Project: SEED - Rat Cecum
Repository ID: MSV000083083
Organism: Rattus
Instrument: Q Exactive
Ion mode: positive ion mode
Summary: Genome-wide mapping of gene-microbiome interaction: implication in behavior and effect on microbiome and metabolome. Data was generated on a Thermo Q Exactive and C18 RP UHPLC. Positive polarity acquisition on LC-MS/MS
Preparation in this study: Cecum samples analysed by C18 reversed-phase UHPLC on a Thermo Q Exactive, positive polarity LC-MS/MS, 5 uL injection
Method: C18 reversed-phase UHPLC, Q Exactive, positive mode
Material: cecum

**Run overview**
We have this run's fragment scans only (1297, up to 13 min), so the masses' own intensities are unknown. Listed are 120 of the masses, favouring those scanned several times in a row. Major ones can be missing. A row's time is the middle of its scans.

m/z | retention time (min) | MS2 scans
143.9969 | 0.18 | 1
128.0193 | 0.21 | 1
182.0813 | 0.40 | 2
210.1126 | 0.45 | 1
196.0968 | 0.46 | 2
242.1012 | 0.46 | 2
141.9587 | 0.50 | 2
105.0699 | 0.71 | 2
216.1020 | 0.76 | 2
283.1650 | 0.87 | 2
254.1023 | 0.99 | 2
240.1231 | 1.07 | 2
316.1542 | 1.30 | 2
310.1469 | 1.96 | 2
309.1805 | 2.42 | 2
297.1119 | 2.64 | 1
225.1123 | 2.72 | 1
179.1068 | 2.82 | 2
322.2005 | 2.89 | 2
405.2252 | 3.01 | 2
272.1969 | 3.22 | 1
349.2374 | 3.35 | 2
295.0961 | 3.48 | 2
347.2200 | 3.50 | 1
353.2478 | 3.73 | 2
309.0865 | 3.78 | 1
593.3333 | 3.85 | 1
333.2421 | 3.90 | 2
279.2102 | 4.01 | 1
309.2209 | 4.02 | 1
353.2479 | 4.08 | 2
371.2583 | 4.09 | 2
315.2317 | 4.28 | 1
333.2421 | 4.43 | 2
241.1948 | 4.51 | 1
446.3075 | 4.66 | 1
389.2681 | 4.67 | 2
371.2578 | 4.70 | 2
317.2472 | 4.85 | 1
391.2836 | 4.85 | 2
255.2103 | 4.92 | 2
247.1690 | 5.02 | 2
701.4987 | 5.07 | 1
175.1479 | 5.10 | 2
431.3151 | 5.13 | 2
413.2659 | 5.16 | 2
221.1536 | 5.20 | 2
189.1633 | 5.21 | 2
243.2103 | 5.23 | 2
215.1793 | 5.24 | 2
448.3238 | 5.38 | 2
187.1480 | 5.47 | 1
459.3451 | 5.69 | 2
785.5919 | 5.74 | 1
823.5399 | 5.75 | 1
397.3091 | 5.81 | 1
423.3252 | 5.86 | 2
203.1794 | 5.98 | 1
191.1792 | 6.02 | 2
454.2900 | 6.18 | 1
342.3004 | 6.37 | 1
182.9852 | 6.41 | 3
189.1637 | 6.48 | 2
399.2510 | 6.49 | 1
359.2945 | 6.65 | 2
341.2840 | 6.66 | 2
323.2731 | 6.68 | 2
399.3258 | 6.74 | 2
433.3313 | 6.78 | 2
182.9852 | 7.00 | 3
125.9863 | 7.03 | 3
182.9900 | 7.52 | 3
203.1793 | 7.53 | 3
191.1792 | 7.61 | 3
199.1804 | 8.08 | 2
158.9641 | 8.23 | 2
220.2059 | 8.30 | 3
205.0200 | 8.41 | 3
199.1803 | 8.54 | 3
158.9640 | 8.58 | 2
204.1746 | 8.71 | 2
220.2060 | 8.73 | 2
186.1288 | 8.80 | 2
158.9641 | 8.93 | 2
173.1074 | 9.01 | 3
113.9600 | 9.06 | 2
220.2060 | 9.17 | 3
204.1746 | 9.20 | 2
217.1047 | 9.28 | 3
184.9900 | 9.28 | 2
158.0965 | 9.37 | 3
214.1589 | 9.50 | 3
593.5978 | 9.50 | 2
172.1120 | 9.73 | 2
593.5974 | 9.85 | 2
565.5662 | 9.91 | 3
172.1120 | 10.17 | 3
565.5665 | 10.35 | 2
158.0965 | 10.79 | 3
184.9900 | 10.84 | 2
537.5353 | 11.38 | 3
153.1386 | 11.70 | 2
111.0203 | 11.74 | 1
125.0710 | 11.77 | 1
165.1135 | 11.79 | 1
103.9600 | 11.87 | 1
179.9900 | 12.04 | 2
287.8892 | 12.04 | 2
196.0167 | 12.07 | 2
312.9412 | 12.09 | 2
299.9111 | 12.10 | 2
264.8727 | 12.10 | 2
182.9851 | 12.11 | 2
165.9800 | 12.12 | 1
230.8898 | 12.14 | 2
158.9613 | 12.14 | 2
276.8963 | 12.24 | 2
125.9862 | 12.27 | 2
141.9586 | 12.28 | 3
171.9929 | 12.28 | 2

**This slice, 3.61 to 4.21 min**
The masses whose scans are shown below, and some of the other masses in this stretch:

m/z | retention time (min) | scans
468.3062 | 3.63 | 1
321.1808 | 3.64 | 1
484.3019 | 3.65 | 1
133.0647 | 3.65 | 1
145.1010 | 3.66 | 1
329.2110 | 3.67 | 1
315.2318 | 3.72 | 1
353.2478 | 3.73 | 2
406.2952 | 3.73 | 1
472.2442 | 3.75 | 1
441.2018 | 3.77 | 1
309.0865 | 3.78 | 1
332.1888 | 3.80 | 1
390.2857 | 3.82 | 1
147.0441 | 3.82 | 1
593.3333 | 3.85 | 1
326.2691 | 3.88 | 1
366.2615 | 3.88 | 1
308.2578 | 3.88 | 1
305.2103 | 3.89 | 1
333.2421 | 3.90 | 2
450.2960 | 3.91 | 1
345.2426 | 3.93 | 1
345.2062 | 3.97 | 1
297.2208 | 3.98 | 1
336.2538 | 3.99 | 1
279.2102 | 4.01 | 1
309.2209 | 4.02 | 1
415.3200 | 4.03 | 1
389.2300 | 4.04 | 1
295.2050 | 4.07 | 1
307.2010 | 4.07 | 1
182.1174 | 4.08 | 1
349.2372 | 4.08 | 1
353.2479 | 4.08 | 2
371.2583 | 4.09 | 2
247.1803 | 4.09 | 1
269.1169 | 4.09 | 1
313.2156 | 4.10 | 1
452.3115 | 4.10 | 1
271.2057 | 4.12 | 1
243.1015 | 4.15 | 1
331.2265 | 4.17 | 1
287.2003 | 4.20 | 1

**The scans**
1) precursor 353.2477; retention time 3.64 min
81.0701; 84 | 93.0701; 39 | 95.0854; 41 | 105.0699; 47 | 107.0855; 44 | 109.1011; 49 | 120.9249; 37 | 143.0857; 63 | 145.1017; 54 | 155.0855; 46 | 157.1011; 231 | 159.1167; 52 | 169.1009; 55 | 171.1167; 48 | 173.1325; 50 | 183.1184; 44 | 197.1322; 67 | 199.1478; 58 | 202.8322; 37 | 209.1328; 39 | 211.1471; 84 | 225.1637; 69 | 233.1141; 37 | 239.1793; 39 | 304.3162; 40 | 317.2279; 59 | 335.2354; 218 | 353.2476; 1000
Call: Composition C24H33O2+; not identified further. Likely class: Steroids and steroid derivatives.
Fragment ions: 353.2476: C24H33O2+ (precursor) | 335.2354: C24H31O+ loss of H2O | 239.1793: C18H23+ | 225.1637: C17H21+ | 211.1471: C16H19+ | 209.1328: C16H17+ | 199.1478: C15H19+ | 197.1322: C15H17+ | 173.1325: C13H17+ | 171.1167: C13H15+ | 169.1009: C13H13+ | 159.1167: C12H15+ | 157.1011: C12H13+ | 155.0855: C12H11+ | 145.1017: C11H13+ | 143.0857: C11H11+ | 109.1011: C8H13+ | 107.0855: C8H11+ | 105.0699: C8H9+ | 95.0854: C7H11+ | 93.0701: C7H9+ | 81.0701: C6H9+

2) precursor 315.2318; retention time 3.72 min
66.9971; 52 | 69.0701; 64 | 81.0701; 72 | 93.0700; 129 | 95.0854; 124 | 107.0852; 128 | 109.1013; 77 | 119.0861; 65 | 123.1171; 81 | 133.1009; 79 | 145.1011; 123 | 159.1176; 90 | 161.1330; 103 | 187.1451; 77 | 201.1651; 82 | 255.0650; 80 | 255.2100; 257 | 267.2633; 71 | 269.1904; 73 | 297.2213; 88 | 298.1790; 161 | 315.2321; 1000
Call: Composition C21H31O2+; not identified further.
Candidates for C21H32O3 [M+H-H2O]+, with the chance of each: Dihydrotestosterone acetate, CC(=O)OC1CCC2C3CCC4CC(=O)CCC4(C)C3CCC12C 0.30 | Epiandrosterone acetate, CC(=O)OC1CCC2(C)C(CCC3C4CCC(=O)C4(C)CCC32)C1 0.05 | C=C1CC23CCC4C(C)(CC(=O)O)CCCC4(C)C2CCC1(O)C3 0.04 | CC(=O)OC1CCC2C3CCC4=CCCCC4(CO)C3CCC12C 0.04 | none of these 0.57
Fragment ions: 315.2321: C21H31O2+ (precursor) | 297.2213: C21H29O+ loss of H2O | 269.1904: C19H25O+ loss of C2H6O | 255.2100: C19H27+ loss of C2H4O2 | 161.1330: C12H17+ | 159.1176: C12H15+ | 145.1011: C11H13+ | 133.1009: C10H13+ | 123.1171: C9H15+ | 119.0861: C9H11+ | 109.1013: C8H13+ | 107.0852: C8H11+ | 95.0854: C7H11+ | 93.0700: C7H9+ | 81.0701: C6H9+ | 69.0701: C5H9+

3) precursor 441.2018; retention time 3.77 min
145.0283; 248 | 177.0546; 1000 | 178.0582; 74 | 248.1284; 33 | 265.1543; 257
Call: [M+H]+ of Diferuloyl putrescine (C24H28N2O6); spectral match. COc1cc(C=CC(=O)NCCCCNC(=O)C=Cc2ccc(O)c(OC)c2)ccc1O. Class: Benzenoids > Phenols.
Fragment ions: 265.1543: C14H21N2O3+ | 248.1284: C14H18NO3+ | 177.0546: C10H9O3+ feruloyl acylium | 145.0283: C9H5O2+

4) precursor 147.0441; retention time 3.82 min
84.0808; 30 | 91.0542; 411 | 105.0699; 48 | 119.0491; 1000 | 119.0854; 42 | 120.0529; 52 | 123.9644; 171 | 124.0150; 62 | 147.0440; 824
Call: Composition C9H7O2+; not identified further.
Fragment ions: 147.0440: C9H7O2+ (precursor) | 119.0491: C8H7O+ loss of CO | 91.0542: C7H7+ loss of C2O2

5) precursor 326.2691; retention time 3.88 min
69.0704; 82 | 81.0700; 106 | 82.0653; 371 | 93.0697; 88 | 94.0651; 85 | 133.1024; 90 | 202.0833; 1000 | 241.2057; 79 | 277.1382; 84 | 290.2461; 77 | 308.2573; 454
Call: Ion C19H36NO3+, likely [M+H]+ of C19H35NO3; structure open. Much of the strong signal is not assigned to this ion.

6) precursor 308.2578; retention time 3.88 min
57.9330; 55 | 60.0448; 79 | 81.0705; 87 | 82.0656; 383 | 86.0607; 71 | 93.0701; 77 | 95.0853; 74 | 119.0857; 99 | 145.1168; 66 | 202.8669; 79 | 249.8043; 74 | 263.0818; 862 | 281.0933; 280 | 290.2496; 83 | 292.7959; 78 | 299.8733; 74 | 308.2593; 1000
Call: Best ion formula, uncertain: C19H34NO2+. This ion alone may not settle the call.

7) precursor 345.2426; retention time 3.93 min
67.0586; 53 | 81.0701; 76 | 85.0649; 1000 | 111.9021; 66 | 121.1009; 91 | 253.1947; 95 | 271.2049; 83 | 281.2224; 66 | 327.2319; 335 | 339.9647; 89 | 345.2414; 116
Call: Composition C22H33O3+; not identified further.
Fragment ions: 345.2414: C22H33O3+ (precursor) | 327.2319: C22H31O2+ loss of H2O | 271.2049: C19H27O+ loss of C3H6O2 | 253.1947: C19H25+ loss of C3H8O3 | 121.1009: C9H13+ | 85.0649: C5H9O+ | 81.0701: C6H9+

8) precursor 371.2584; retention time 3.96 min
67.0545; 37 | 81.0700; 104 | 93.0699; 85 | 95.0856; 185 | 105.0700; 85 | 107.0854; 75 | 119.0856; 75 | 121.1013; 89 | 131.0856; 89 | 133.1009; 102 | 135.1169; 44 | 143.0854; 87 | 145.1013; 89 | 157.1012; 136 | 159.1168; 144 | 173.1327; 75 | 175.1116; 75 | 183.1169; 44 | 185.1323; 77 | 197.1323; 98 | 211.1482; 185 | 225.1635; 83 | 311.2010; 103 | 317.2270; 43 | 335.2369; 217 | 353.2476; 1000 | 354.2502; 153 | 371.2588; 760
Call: Composition C24H35O3+; not identified further. Likely class: Steroids and steroid derivatives.
Fragment ions: 371.2588: C24H35O3+ (precursor) | 353.2476: C24H33O2+ loss of H2O | 335.2369: C24H31O+ loss of 2 H2O | 317.2270: C24H29+ loss of 3 H2O | 311.2010: C21H27O2+ loss of C3H8O | 225.1635: C17H21+ | 211.1482: C16H19+ | 197.1323: C15H17+ | 185.1323: C14H17+ | 183.1169: C14H15+ | 175.1116: C12H15O+ | 173.1327: C13H17+ | 159.1168: C12H15+ | 157.1012: C12H13+ | 145.1013: C11H13+ | 143.0854: C11H11+ | 135.1169: C10H15+ | 133.1009: C10H13+ | 131.0856: C10H11+ | 121.1013: C9H13+ | 119.0856: C9H11+ | 107.0854: C8H11+ | 105.0700: C8H9+ | 95.0856: C7H11+ | 93.0699: C7H9+ | 81.0700: C6H9+

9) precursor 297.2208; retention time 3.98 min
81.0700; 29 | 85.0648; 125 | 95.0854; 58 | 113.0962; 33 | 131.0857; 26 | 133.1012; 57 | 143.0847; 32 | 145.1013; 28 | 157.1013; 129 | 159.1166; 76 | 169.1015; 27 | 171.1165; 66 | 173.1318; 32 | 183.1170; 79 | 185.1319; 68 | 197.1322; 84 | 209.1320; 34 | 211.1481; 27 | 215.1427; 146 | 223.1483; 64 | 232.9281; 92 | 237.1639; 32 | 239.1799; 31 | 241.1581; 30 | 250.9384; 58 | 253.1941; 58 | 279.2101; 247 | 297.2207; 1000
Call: Composition C21H29O+; not identified further. Likely class: Steroids and steroid derivatives.
Fragment ions: 297.2207: C21H29O+ (precursor) | 279.2101: C21H27+ loss of H2O | 253.1941: C19H25+ loss of C2H4O | 241.1581: C17H21O+ loss of C4H8 | 239.1799: C18H23+ loss of C3H6O | 237.1639: C18H21+ loss of C3H8O | 223.1483: C17H19+ loss of C4H10O | 215.1427: C15H19O+ loss of C6H10 | 211.1481: C16H19+ loss of C5H10O | 209.1320: C16H17+ loss of C5H12O | 197.1322: C15H17+ | 185.1319: C14H17+ | 183.1170: C14H15+ | 173.1318: C13H17+ | 171.1165: C13H15+ | 169.1015: C13H13+ | 159.1166: C12H15+ | 157.1013: C12H13+ | 145.1013: C11H13+ | 143.0847: C11H11+ | 133.1012: C10H13+ | 131.0857: C10H11+ | 113.0962: C7H13O+ | 95.0854: C7H11+ | 85.0648: C5H9O+ | 81.0700: C6H9+

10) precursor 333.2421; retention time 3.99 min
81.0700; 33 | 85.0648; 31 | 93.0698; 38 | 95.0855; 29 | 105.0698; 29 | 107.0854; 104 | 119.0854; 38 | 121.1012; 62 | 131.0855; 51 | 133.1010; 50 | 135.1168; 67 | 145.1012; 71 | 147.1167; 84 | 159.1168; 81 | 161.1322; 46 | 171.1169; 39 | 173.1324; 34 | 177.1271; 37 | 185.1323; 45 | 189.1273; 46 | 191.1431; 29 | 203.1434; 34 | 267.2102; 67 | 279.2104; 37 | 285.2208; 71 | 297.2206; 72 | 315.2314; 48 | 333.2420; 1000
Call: Ion C21H33O3+, likely [M+H]+ of C21H32O3; structure open. Likely class: Steroids and steroid derivatives.
Fragment ions: 333.2420: C21H33O3+ (precursor) | 315.2314: C21H31O2+ loss of H2O | 297.2206: C21H29O+ loss of 2 H2O | 285.2208: C20H29O+ loss of CH4O2 | 279.2104: C21H27+ loss of 3 H2O | 267.2102: C20H27+ | 203.1434: C14H19O+ | 191.1431: C13H19O+ | 189.1273: C13H17O+ | 185.1323: C14H17+ | 177.1271: C12H17O+ | 173.1324: C13H17+ | 171.1169: C13H15+ | 161.1322: C12H17+ | 159.1168: C12H15+ | 147.1167: C11H15+ | 145.1012: C11H13+ | 135.1168: C10H15+ | 133.1010: C10H13+ | 131.0855: C10H11+ | 121.1012: C9H13+ | 119.0854: C9H11+ | 107.0854: C8H11+ | 105.0698: C8H9+ | 95.0855: C7H11+ | 93.0698: C7H9+ | 85.0648: C5H9O+ | 81.0700: C6H9+

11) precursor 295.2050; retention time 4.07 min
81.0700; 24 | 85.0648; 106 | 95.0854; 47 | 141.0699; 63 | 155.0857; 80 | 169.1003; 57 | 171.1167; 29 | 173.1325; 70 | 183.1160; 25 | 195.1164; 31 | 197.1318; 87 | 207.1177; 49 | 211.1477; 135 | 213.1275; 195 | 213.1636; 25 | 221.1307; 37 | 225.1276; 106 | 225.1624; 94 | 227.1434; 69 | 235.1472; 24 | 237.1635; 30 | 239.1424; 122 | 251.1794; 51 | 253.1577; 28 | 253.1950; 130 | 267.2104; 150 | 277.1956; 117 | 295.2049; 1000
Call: Composition C21H27O+; not identified further.
Fragment ions: 295.2049: C21H27O+ (precursor) | 277.1956: C21H25+ loss of H2O | 267.2104: C20H27+ loss of CO | 253.1950: C19H25+ loss of C2H2O | 253.1577: C18H21O+ loss of C3H6 | 251.1794: C19H23+ loss of C2H4O | 239.1424: C17H19O+ loss of C4H8 | 237.1635: C18H21+ loss of C3H6O | 235.1472: C18H19+ loss of C3H8O | 227.1434: C16H19O+ loss of C5H8 | 225.1276: C16H17O+ loss of C5H10 | 213.1636: C16H21+ loss of C5H6O | 213.1275: C15H17O+ loss of C6H10 | 211.1477: C16H19+ loss of C5H8O | 207.1177: C16H15+ loss of C5H12O | 197.1318: C15H17+ loss of C6H10O | 195.1164: C15H15+ | 183.1160: C14H15+ | 173.1325: C13H17+ | 171.1167: C13H15+ | 169.1003: C13H13+ | 155.0857: C12H11+ | 141.0699: C11H9+ | 95.0854: C7H11+ | 85.0648: C5H9O+ | 81.0700: C6H9+

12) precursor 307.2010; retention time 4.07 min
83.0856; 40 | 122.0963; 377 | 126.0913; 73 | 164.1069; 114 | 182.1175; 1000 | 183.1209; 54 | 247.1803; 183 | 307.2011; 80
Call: Best ion formula, uncertain: C17H27N2O3+.
Fragment ions: 307.2011: C17H27N2O3+ (precursor) | 247.1803: C15H23N2O+ loss of C2H4O2 | 182.1175: C10H16NO2+ | 164.1069: C10H14NO+ | 126.0913: C7H12NO+ | 122.0963: C8H12N+ | 83.0856: C6H11+

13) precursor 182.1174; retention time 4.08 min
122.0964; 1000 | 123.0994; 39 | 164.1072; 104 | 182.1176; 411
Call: Composition C10H16NO2+; not identified further.
Fragment ions: 182.1176: C10H16NO2+ (precursor) | 164.1072: C10H14NO+ loss of H2O | 122.0964: C8H12N+ loss of C2H4O2

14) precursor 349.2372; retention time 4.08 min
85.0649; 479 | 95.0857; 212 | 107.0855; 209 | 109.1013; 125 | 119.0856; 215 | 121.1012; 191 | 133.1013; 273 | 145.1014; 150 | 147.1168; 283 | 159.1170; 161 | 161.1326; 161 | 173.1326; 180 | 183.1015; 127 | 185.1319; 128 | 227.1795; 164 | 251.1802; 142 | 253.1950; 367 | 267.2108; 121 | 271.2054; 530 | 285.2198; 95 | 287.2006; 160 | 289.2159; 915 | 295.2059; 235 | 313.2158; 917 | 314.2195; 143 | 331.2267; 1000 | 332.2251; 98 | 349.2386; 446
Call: Ion C21H33O4+, likely [M+H]+ of C21H32O4; structure open. Likely class: Steroids and steroid derivatives.
Candidates for C21H32O4 [M+H]+, with the chance of each: CC(=O)C1(O)CCC2C3CCC4CC(O)CCC4(C)C3C(=O)CC21C 0.35 | CC(=O)C1CCC2C3CCC4CC(O)C(O)CC4(C)C3C(=O)CC12C 0.09 | Alfadolone, CC12CC(=O)C3C(CCC4CC(O)CCC43C)C1CCC2C(=O)CO 0.08 | CC(=O)C1CCC2C3CCC4CC(=O)C(O)(O)CC4(C)C3CCC12C 0.04 | CC(=O)C1CCC2C3CCC4CC5(O)CCC4(C)C3(O5)C(O)CC12C 0.03 | none of these 0.41
Fragment ions: 349.2386: C21H33O4+ (precursor) | 331.2267: C21H31O3+ loss of H2O | 313.2158: C21H29O2+ loss of 2 H2O | 295.2059: C21H27O+ loss of 3 H2O | 289.2159: C19H29O2+ loss of C2H4O2 | 287.2006: C19H27O2+ loss of C2H6O2 | 285.2198: C20H29O+ loss of CH2O2 + H2O | 271.2054: C19H27O+ loss of C2H6O3 | 267.2108: C20H27+ | 253.1950: C19H25+ | 251.1802: C19H23+ | 227.1795: C17H23+ | 185.1319: C14H17+ | 183.1015: C10H15O3+ | 173.1326: C13H17+ | 161.1326: C12H17+ | 159.1170: C12H15+ | 147.1168: C11H15+ | 145.1014: C11H13+ | 133.1013: C10H13+ | 121.1012: C9H13+ | 119.0856: C9H11+ | 109.1013: C8H13+ | 107.0855: C8H11+ | 95.0857: C7H11+ | 85.0649: C5H9O+

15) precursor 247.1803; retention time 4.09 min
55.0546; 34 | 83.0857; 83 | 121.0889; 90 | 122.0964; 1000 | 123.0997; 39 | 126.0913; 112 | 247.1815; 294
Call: Composition C15H23N2O+; not identified further.
Fragment ions: 247.1815: C15H23N2O+ (precursor) | 126.0913: C7H12NO+ | 122.0964: C8H12N+ | 83.0857: C6H11+

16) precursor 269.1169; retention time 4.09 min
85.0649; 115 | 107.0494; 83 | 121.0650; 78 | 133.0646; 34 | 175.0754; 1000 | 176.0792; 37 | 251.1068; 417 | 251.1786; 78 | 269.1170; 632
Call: Composition C17H17O3+; not identified further.
Fragment ions: 269.1170: C17H17O3+ (precursor) | 251.1068: C17H15O2+ loss of H2O | 175.0754: C11H11O2+ loss of C6H6O | 121.0650: C8H9O+ | 107.0494: C7H7O+ | 85.0649: C5H9O+

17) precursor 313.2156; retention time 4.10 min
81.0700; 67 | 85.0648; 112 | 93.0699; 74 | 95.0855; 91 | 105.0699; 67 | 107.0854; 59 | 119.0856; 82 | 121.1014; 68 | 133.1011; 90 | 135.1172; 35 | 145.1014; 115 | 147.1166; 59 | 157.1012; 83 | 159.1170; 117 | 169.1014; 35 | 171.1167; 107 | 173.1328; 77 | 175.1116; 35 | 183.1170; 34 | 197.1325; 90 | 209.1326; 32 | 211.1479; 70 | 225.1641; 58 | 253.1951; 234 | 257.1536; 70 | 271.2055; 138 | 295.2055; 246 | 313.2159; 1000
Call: Elutes with scan 14, and the two masses fit one molecule, C21H32O4, as [M+H]+ there and [M+H-2H2O]+ here. That would make the ion C21H29O2+.
Fragment ions: 313.2159: C21H29O2+ (precursor) | 295.2055: C21H27O+ loss of H2O | 271.2055: C19H27O+ loss of C2H2O | 257.1536: C17H21O2+ loss of C4H8 | 253.1951: C19H25+ loss of C2H4O2 | 225.1641: C17H21+ loss of C4H8O2 | 211.1479: C16H19+ | 209.1326: C16H17+ | 197.1325: C15H17+ | 183.1170: C14H15+ | 175.1116: C12H15O+ | 173.1328: C13H17+ | 171.1167: C13H15+ | 169.1014: C13H13+ | 159.1170: C12H15+ | 157.1012: C12H13+ | 147.1166: C11H15+ | 145.1014: C11H13+ | 135.1172: C10H15+ | 133.1011: C10H13+ | 121.1014: C9H13+ | 119.0856: C9H11+ | 107.0854: C8H11+ | 105.0699: C8H9+ | 95.0855: C7H11+ | 93.0699: C7H9+ | 85.0648: C5H9O+ | 81.0700: C6H9+

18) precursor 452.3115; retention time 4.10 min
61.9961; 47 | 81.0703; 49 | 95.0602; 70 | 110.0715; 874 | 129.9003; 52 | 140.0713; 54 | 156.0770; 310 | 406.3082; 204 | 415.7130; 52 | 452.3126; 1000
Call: Ion C24H42N3O5+, likely [M+H]+ of C24H41N3O5; structure open. Likely class: Carboxylic acids and derivatives.
Candidates for C24H41N3O5 [M+H]+, with the chance of each: O=C(O)CCCCCCCCCCCCCCCCC(=O)NC(Cc1cnc[nH]1)C(=O)O (in silico) 0.09 | O=C(CCCCCCCC1OC1CCCCCCCCO)NC(Cc1cnc[nH]1)C(=O)O (in silico) 0.05 | none of these 0.86
Fragment ions: 452.3126: C24H42N3O5+ (precursor) | 406.3082: C23H40N3O3+ loss of CH2O2 | 156.0770: C6H10N3O2+ | 140.0713: C7H10NO2+ | 110.0715: C5H8N3+ | 95.0602: C5H7N2+ | 81.0703: C6H9+

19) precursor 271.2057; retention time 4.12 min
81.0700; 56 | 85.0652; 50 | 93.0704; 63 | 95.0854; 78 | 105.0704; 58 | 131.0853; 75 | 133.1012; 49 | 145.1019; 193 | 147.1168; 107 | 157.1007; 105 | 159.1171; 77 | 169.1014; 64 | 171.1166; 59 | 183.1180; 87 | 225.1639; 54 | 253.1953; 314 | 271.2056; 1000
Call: Composition C19H27O+; not identified further. Likely class: Steroids and steroid derivatives. May be an in-source fragment.
Fragment ions: 271.2056: C19H27O+ (precursor) | 253.1953: C19H25+ loss of H2O | 225.1639: C17H21+ loss of C2H6O | 171.1166: C13H15+ | 169.1014: C13H13+ | 159.1171: C12H15+ | 157.1007: C12H13+ | 147.1168: C11H15+ | 145.1019: C11H13+ | 133.1012: C10H13+ | 131.0853: C10H11+ | 105.0704: C8H9+ | 95.0854: C7H11+ | 93.0704: C7H9+ | 85.0652: C5H9O+ | 81.0700: C6H9+

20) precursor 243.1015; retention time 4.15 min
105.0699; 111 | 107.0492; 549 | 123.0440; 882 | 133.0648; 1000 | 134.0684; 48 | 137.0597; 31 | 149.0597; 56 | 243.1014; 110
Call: [M+H]+ of Equol (C15H14O3); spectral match. Oc1ccc2c(c1)OCC(c1ccc(O)cc1)C2. Class: Isoflavonoids.
Fragment ions: 243.1014: C15H15O3+ (precursor) | 149.0597: C9H9O2+ loss of C6H6O | 137.0597: C8H9O2+ | 133.0648: C9H9O+ | 123.0440: C7H7O2+ | 107.0492: C7H7O+ hydroxybenzyl | 105.0699: C8H9+

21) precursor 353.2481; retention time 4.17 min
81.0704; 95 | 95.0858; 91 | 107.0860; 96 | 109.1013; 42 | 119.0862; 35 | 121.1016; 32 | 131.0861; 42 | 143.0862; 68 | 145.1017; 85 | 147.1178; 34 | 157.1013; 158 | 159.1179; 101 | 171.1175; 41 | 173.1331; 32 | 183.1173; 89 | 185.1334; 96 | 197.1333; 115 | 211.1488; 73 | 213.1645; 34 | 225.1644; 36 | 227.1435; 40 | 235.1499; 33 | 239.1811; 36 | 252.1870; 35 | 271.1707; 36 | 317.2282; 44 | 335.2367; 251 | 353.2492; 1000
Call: Composition C24H33O2+; not identified further. Likely class: Steroids and steroid derivatives.
Fragment ions: 353.2492: C24H33O2+ (precursor) | 335.2367: C24H31O+ loss of H2O | 252.1870: C19H24+• | 227.1435: C16H19O+ | 225.1644: C17H21+ | 213.1645: C16H21+ | 211.1488: C16H19+ | 197.1333: C15H17+ | 185.1334: C14H17+ | 183.1173: C14H15+ | 173.1331: C13H17+ | 171.1175: C13H15+ | 157.1013: C12H13+ | 147.1178: C11H15+ | 145.1017: C11H13+ | 143.0862: C11H11+ | 131.0861: C10H11+ | 121.1016: C9H13+ | 119.0862: C9H11+ | 109.1013: C8H13+ | 107.0860: C8H11+ | 95.0858: C7H11+ | 81.0704: C6H9+

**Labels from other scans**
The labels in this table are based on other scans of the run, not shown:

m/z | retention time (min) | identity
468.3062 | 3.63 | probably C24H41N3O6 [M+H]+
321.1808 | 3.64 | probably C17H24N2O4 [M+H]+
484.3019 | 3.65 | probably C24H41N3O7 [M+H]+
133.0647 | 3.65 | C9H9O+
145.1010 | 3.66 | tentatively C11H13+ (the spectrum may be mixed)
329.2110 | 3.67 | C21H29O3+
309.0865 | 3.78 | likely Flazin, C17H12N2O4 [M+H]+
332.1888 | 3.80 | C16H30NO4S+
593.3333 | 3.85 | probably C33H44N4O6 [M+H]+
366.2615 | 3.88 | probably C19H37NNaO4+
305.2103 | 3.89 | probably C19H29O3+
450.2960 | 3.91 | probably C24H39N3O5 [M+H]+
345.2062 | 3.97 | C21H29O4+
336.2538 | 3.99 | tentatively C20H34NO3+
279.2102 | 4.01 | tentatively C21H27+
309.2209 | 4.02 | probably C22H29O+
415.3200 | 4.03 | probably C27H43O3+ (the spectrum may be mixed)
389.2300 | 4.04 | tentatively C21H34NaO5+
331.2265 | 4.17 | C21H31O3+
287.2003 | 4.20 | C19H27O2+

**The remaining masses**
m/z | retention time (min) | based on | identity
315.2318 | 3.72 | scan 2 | C21H31O2+
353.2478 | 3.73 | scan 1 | C24H33O2+
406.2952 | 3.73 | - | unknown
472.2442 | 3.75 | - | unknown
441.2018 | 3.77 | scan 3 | putatively Diferuloyl putrescine, C24H28N2O6 [M+H]+
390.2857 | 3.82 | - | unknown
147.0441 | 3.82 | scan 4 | C9H7O2+
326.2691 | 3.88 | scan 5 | probably C19H35NO3 [M+H]+ (the spectrum may be mixed)
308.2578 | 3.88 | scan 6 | tentatively C19H34NO2+
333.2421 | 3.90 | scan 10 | probably C21H32O3 [M+H]+
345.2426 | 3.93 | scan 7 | C22H33O3+
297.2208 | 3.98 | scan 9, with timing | probably [M+H-2H2O]+ of the molecule that gives 333.2421 (C21H32O3)
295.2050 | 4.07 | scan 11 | C21H27O+
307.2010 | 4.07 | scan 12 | tentatively C17H27N2O3+
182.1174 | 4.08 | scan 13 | C10H16NO2+
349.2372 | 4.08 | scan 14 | probably C21H32O4 [M+H]+
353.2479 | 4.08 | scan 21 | C24H33O2+
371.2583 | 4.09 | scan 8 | C24H35O3+
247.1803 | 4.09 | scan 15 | C15H23N2O+
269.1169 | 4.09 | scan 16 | C17H17O3+
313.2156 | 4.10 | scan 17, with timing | probably [M+H-2H2O]+ of the molecule that gives 349.2372 (C21H32O4)
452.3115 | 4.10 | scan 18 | probably C24H41N3O5 [M+H]+
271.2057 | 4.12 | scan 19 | C19H27O+
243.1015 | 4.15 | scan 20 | putatively Equol, C15H14O3 [M+H]+

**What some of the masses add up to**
- At 3.90 min, 2 masses probably come from one molecule, C21H32O3: 333.2421 [M+H]+ and 297.2208 [M+H-2H2O]+.
- At 4.08 min, 2 masses probably come from one molecule, C21H32O4: 349.2372 [M+H]+ and 313.2156 [M+H-2H2O]+.